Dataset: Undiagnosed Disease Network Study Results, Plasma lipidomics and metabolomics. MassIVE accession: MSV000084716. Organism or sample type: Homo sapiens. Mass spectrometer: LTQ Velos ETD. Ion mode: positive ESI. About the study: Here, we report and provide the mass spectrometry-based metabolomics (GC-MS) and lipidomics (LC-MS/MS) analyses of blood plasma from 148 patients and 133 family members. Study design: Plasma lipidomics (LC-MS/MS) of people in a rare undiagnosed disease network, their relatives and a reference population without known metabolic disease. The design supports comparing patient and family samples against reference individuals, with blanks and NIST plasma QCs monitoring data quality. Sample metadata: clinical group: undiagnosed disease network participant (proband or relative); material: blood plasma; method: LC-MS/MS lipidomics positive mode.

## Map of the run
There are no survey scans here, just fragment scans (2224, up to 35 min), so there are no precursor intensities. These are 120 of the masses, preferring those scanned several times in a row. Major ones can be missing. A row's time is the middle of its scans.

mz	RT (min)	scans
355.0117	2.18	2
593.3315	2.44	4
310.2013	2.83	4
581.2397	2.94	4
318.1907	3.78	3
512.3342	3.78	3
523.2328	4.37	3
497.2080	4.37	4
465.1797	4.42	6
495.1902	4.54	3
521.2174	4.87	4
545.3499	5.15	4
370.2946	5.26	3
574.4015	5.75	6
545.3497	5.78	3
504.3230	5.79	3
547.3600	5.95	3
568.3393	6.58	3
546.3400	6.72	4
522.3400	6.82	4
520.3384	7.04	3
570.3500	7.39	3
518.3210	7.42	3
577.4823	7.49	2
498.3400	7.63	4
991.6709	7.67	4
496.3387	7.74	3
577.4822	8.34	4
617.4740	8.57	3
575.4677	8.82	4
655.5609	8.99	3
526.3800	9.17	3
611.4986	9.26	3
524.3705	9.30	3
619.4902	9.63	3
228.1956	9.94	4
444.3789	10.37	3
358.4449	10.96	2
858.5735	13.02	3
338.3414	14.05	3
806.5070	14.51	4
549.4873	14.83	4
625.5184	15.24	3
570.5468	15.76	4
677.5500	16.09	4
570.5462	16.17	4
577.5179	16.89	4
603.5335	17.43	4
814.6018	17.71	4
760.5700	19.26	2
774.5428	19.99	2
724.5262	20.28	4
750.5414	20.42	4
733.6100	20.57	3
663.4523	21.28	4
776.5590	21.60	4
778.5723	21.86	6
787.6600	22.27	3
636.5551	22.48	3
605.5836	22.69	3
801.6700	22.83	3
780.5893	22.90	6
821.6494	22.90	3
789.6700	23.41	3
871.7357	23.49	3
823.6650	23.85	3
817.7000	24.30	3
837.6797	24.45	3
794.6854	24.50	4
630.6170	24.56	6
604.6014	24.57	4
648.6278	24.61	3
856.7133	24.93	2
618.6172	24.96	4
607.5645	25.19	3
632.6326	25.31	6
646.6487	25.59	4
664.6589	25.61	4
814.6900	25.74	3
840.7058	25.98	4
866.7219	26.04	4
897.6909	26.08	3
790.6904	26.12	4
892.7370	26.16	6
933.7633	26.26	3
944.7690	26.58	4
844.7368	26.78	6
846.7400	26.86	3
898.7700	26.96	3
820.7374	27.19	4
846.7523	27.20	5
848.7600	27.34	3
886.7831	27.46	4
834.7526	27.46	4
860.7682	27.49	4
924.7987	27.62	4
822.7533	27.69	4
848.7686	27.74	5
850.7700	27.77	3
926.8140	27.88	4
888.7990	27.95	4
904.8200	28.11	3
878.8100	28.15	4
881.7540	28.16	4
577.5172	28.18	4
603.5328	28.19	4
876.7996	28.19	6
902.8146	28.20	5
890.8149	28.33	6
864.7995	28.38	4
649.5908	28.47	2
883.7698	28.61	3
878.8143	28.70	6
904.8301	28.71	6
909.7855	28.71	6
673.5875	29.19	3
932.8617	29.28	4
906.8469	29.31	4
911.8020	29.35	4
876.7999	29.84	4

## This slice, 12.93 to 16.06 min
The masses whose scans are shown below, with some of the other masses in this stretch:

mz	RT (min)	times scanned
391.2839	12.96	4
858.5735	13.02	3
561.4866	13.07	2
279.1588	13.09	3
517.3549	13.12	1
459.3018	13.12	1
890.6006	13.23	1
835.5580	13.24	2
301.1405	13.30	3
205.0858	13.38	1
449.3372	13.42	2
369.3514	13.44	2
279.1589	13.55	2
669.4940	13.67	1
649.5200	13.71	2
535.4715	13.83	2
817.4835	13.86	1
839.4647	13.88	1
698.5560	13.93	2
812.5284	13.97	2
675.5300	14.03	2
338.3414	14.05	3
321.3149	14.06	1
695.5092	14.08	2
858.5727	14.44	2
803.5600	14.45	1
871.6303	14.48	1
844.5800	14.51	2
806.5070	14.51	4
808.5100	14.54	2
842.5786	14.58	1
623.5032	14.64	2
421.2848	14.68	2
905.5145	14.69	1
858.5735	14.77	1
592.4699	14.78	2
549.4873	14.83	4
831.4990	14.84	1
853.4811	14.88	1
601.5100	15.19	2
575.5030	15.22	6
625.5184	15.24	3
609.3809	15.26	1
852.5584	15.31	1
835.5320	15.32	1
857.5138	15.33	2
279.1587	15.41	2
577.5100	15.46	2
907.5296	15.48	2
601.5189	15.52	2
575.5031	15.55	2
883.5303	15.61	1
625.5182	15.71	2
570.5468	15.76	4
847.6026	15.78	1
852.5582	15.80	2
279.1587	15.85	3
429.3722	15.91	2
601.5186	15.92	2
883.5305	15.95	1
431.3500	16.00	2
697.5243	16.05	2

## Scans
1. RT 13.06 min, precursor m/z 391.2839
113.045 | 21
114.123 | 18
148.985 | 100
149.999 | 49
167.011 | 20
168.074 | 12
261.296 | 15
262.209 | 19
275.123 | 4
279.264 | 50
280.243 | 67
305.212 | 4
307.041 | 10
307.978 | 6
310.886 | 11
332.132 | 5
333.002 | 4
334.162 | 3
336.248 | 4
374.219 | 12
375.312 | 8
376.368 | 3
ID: Ion formula probably C24H39O4+. This scan alone may not settle the call. Much of the strong signal is not assigned to this ion.

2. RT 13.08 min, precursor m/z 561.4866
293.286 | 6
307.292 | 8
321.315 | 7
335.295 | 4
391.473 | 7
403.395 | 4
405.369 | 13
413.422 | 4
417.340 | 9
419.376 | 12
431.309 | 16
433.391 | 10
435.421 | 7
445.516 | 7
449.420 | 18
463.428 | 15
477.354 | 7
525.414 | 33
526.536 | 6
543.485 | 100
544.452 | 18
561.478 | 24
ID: Ion formula probably C36H65O4+. Much of the strong signal is not assigned to this ion.

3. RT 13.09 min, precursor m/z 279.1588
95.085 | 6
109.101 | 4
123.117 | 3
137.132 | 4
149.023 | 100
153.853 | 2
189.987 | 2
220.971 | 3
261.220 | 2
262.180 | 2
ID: Tentatively Dibutyl phthalate, CCCCOC(=O)c1ccccc1C(=O)OCCCC or a related isomer (C16H22O4, [M+H]+). (p = 0.52). Class: Benzene and substituted derivatives.
Assigned peaks: 95.085: C7H11+ loss of C9H12O4; 109.101: C8H13+ loss of C8H10O4; 149.023: C8H5O3+ loss of C8H18O

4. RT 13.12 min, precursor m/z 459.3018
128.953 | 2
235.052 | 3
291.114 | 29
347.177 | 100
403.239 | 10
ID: Ion formula probably C28H44O3P+. (p = 0.78). Class: Benzene and substituted derivatives.
Assigned peaks: 291.114: C16H20O3P+ loss of C12H24; 347.177: C20H28O3P+ loss of C8H16; 403.239: C24H36O3P+ loss of C4H8
Candidates for C28H43O3P [M+H]+, with the chance of each: bis(2,4-ditert-butylphenyl) hydrogen phosphite, CC(C)(C)c1ccc(OP(O)Oc2ccc(C(C)(C)C)cc2C(C)(C)C)c(C(C)(C)C)c1 (45%); none of these (55%)

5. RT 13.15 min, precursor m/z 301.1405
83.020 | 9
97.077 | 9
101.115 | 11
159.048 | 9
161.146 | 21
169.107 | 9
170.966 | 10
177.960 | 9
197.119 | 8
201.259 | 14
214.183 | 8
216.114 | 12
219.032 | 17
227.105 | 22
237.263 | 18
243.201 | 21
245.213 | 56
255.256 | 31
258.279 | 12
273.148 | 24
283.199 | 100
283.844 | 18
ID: The ion is C16H22NaO4+. This ion alone may not settle the call. Much of the strong signal is not assigned to this ion.

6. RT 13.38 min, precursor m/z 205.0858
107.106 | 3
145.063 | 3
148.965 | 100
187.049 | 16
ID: Ion formula probably C12H13O3+. This scan alone may not settle the call. Much of the strong signal is not assigned to this ion.

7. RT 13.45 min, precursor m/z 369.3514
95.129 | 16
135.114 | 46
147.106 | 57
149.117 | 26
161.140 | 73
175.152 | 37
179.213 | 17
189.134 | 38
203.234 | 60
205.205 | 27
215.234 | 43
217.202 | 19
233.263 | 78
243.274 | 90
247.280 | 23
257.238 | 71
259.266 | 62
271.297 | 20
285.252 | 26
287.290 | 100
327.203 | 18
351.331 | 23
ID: The ion is C27H45+. This scan alone may not settle the call. Much of the strong signal is not assigned to this ion.

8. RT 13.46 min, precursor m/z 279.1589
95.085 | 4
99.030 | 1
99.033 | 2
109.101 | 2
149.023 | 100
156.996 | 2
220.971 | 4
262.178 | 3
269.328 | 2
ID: Likely formula C16H22O4 ([M+H]+, ion C16H23O4+). (p = 0.96). Class: Benzene and substituted derivatives.
Assigned peaks: 149.023: C8H5O3+ loss of C8H18O

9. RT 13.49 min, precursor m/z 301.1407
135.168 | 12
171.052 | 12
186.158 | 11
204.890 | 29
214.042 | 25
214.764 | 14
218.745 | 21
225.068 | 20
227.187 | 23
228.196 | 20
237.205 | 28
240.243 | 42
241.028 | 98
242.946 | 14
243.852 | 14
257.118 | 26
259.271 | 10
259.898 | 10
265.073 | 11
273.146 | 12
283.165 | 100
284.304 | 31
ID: Ion formula probably C16H22NaO4+. Much of the strong signal is not assigned to this ion.

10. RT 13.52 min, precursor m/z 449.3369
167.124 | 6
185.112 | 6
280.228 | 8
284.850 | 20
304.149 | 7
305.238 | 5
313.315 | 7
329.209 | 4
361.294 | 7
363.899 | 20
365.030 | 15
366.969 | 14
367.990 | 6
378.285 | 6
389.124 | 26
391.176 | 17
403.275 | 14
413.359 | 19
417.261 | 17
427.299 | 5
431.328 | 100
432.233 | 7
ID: Ion formula probably C26H45N2O4+.

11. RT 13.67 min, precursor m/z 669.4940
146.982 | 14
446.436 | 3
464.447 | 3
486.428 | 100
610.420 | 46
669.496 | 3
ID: Tentatively the lipid SM 30:1;O2 (C35H71N2O6P, [M+Na]+). (p = 0.54).
Assigned peaks: 146.982: C2H5NaO4P+; 486.428: C30H57NNaO2+ loss of C5H14NO4P; 610.420: C32H62NNaO6P+ loss of C3H9N; 669.496: C35H71N2NaO6P+ precursor

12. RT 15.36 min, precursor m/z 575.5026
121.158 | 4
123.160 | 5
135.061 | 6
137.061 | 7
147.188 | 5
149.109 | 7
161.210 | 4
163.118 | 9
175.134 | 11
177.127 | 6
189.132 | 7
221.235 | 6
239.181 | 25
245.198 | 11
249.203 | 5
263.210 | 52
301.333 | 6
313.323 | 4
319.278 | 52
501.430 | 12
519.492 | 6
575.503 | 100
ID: Ion formula probably C37H67O4+. This scan alone may not settle the call.

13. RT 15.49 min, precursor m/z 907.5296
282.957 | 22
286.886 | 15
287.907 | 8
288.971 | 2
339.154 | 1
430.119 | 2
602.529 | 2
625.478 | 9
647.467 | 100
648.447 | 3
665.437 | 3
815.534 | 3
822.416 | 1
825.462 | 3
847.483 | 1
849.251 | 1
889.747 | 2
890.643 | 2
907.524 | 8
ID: The ion is C47H81NaO13P+. This scan alone may not settle the call.

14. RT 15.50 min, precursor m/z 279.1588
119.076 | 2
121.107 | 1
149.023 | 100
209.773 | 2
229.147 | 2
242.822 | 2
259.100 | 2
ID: Likely formula C16H22O4 ([M+H]+, ion C16H23O4+). (p = 0.81). Class: Benzene and substituted derivatives.
Assigned peaks: 149.023: C8H5O3+ loss of C8H18O
Candidates for C16H22O4 [M+H]+, with the chance of each: Diisobutyl phthalate, CC(C)COC(=O)c1ccccc1C(=O)OCC(C)C (29%); Dibutyl phthalate, CCCCOC(=O)c1ccccc1C(=O)OCCCC (8%); Octyl hydrogen phthalate, CCCCCCCCOC(=O)c1ccccc1C(=O)O (5%); none of these (58%)

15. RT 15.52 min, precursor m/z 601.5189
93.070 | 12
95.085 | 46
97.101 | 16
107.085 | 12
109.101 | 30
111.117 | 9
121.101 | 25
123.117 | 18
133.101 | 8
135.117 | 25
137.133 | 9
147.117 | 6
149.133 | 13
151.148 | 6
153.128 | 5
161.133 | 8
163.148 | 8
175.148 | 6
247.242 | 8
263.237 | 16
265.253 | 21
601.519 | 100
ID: Likely formula C39H70O5 ([M+H-H2O]+, ion C39H69O4+). (p = 0.84).
Assigned peaks: 93.070: C7H9+; 95.085: C7H11+; 97.101: C7H13+; 107.085: C8H11+; 109.101: C8H13+; 111.117: C8H15+; 121.101: C9H13+; 123.117: C9H15+; 133.101: C10H13+; 135.117: C10H15+; 137.133: C10H17+; 147.117: C11H15+; 149.133: C11H17+; 151.148: C11H19+; 153.128: C10H17O+; 161.133: C12H17+; 163.148: C12H19+; 175.148: C13H19+; 247.242: C18H31+; 263.237: C18H31O+; 265.253: C18H33O+; 601.519: C39H69O4+ precursor

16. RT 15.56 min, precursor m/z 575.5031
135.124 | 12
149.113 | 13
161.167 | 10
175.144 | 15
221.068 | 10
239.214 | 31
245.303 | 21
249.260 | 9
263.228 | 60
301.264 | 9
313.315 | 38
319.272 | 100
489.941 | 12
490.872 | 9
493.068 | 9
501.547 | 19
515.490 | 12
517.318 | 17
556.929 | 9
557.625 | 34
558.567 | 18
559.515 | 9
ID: The ion is C37H67O4+. This scan alone may not settle the call. Much of the strong signal is not assigned to this ion.

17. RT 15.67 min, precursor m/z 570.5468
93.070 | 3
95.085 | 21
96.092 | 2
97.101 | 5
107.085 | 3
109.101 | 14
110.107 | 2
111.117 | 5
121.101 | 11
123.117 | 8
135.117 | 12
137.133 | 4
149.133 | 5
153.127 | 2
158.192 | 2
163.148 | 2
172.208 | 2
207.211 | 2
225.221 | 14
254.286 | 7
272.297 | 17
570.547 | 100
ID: Low-mass fragments fit 163.148 C12H19+, 153.127 C10H17O+, 149.133 C11H17+, 137.133 C10H17+, 135.117 C10H15+, 123.117 C9H15+, 121.101 C9H13+, 111.117 C8H15+, 109.101 C8H13+, 107.085 C8H11+, 97.101 C7H13+, 95.085 C7H11+, 93.070 C7H9+.

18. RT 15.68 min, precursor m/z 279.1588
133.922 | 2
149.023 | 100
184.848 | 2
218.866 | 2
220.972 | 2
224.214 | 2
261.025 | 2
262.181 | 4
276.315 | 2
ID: Likely formula C16H22O4 ([M+H]+, ion C16H23O4+). (p = 0.97). Class: Benzene and substituted derivatives.
Assigned peaks: 149.023: C8H5O3+ loss of C8H18O

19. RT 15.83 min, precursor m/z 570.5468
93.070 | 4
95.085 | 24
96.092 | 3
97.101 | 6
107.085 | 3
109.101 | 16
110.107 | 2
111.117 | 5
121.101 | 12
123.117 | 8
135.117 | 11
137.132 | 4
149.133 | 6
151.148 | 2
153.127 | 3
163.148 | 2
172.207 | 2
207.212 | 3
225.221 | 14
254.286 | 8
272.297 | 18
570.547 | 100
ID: Low-mass fragments fit 163.148 C12H19+, 153.127 C10H17O+, 151.148 C11H19+, 149.133 C11H17+, 137.132 C10H17+, 135.117 C10H15+, 123.117 C9H15+, 121.101 C9H13+, 111.117 C8H15+, 109.101 C8H13+, 107.085 C8H11+, 97.101 C7H13+, 95.085 C7H11+, 93.070 C7H9+.

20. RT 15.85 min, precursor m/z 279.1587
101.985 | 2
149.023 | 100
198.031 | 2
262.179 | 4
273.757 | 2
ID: Likely formula C16H22O4 ([M+H]+, ion C16H23O4+). (p = 0.77). Class: Benzene and substituted derivatives.
Assigned peaks: 149.023: C8H5O3+ loss of C8H18O
Candidates for C16H22O4 [M+H]+, with the chance of each: Dibutyl phthalate, CCCCOC(=O)c1ccccc1C(=O)OCCCC (27%); Diisobutyl phthalate, CC(C)COC(=O)c1ccccc1C(=O)OCC(C)C (8%); Octyl hydrogen phthalate, CCCCCCCCOC(=O)c1ccccc1C(=O)O (7%); none of these (58%)

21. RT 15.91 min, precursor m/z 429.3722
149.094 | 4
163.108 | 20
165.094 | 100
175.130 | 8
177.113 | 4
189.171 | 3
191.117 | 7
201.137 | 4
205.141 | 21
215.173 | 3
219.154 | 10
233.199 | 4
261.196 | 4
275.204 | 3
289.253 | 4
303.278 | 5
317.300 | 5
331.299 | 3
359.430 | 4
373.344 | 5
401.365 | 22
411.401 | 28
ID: The ion is C29H49O2+. This scan alone may not settle the call. Much of the strong signal is not assigned to this ion.

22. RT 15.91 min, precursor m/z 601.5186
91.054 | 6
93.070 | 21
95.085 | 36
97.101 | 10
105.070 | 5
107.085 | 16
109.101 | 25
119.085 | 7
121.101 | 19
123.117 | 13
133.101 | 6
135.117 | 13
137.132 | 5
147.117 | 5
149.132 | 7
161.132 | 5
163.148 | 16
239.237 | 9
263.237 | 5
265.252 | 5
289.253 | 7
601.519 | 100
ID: Likely formula C39H70O5 ([M+H-H2O]+, ion C39H69O4+). (p = 0.81).
Assigned peaks: 91.054: C7H7+; 93.070: C7H9+; 95.085: C7H11+; 97.101: C7H13+; 105.070: C8H9+; 107.085: C8H11+; 109.101: C8H13+; 119.085: C9H11+; 121.101: C9H13+; 123.117: C9H15+; 133.101: C10H13+; 135.117: C10H15+; 137.132: C10H17+; 147.117: C11H15+; 149.132: C11H17+; 161.132: C12H17+; 163.148: C12H19+; 239.237: C16H31O+; 263.237: C18H31O+; 265.252: C18H33O+; 289.253: C20H33O+; 601.519: C39H69O4+ precursor

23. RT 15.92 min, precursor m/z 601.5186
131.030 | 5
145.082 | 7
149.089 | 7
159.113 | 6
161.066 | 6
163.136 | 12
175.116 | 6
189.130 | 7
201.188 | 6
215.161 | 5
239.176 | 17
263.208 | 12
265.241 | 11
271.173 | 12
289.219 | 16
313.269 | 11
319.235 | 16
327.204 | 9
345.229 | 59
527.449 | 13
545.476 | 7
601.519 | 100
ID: Ion formula probably C39H69O4+. Much of the strong signal is not assigned to this ion.

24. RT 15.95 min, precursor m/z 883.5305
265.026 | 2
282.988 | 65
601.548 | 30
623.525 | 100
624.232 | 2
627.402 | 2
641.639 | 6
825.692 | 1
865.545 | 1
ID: Likely formula C45H81O13P ([M+Na]+, ion C45H81NaO13P+). (p = 0.89). Class: Glycerophospholipids. This scan alone may not settle the call.
Assigned peaks: 623.525: C38H71O6+

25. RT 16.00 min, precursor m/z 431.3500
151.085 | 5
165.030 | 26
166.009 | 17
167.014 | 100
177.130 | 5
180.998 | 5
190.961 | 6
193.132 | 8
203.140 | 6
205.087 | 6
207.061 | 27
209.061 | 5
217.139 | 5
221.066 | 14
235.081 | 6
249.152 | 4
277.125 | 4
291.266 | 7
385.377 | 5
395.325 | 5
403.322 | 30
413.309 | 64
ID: The ion is C28H47O3+. This scan alone may not settle the call. Much of the strong signal is not assigned to this ion.

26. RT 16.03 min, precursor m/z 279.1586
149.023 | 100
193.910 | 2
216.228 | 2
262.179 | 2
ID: Likely formula C16H22O4 ([M+H]+, ion C16H23O4+). (p = 0.77). Class: Benzene and substituted derivatives.
Assigned peaks: 149.023: C8H5O3+ loss of C8H18O
Candidates for C16H22O4 [M+H]+, with the chance of each: Dibutyl phthalate, CCCCOC(=O)c1ccccc1C(=O)OCCCC (27%); Diisobutyl phthalate, CC(C)COC(=O)c1ccccc1C(=O)OCC(C)C (7%); Octyl hydrogen phthalate, CCCCCCCCOC(=O)c1ccccc1C(=O)O (6%); none of these (60%)

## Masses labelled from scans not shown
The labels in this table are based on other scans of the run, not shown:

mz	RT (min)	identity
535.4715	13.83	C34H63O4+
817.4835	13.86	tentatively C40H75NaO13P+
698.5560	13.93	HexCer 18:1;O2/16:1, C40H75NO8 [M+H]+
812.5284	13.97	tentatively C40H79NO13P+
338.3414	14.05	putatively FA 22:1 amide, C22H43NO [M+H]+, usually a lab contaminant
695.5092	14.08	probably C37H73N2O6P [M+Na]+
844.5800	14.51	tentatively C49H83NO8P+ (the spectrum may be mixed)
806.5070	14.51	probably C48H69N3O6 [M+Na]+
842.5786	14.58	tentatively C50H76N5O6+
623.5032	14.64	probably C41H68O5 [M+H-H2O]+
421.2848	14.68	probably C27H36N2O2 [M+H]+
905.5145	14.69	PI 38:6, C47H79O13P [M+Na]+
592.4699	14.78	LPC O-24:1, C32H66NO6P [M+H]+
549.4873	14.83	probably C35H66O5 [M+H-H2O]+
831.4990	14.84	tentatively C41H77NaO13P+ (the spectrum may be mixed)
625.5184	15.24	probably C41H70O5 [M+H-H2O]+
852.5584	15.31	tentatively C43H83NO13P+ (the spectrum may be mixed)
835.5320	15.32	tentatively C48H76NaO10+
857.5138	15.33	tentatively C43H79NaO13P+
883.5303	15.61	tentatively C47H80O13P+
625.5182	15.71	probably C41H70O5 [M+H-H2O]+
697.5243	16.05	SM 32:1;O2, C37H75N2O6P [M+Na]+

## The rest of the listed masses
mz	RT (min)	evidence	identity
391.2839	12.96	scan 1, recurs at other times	tentatively C24H39O4+ (the spectrum may be mixed) (perhaps background, or a peak's tail)
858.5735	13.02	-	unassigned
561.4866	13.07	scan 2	tentatively C36H65O4+ (the spectrum may be mixed)
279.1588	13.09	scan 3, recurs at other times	tentatively Dibutyl phthalate or an isomer, C16H22O4 [M+H]+, usually a lab contaminant (perhaps background, or a peak's tail)
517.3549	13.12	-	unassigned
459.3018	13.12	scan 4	tentatively C28H44O3P+
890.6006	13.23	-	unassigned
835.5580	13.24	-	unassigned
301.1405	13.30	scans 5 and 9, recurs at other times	probably C16H22NaO4+ (the spectrum may be mixed) (perhaps background, or a peak's tail)
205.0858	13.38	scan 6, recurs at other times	tentatively C12H13O3+ (the spectrum may be mixed) (perhaps background, or a peak's tail)
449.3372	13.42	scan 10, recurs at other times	tentatively C26H45N2O4+ (perhaps background, or a peak's tail)
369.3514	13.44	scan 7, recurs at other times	probably C27H45+ (the spectrum may be mixed) (perhaps background, or a peak's tail)
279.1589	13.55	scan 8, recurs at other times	probably C16H22O4 [M+H]+ (perhaps background, or a peak's tail)
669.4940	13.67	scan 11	tentatively SM 30:1;O2, C35H71N2O6P [M+Na]+
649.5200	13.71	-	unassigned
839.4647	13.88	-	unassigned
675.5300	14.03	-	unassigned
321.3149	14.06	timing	probably [M+H-NH3]+ of the molecule that gives 338.3414 (putatively FA 22:1 amide), usually a lab contaminant
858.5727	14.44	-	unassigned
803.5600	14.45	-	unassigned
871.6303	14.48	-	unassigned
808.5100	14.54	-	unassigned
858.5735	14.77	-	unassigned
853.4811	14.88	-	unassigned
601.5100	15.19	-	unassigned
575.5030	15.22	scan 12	tentatively C37H67O4+
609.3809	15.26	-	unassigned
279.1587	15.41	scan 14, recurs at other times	probably C16H22O4 [M+H]+ (perhaps background, or a peak's tail)
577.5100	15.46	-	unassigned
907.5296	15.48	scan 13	probably C47H81NaO13P+
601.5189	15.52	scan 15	probably C39H70O5 [M+H-H2O]+
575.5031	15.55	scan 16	probably C37H67O4+ (the spectrum may be mixed)
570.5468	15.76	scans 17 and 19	unassigned
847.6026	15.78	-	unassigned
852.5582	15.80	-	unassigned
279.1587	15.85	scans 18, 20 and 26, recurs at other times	probably C16H22O4 [M+H]+ (perhaps background, or a peak's tail)
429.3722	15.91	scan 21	probably C29H49O2+ (the spectrum may be mixed)
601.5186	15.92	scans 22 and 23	probably C39H70O5 [M+H-H2O]+
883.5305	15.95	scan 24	probably C45H81O13P [M+Na]+
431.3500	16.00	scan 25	probably C28H47O3+ (the spectrum may be mixed)

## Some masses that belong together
- At 14.05 min, 2 masses probably come from one molecule, putatively FA 22:1 amide (C22H43NO), usually a lab contaminant: 338.3414 [M+H]+ and 321.3149 [M+H-NH3]+.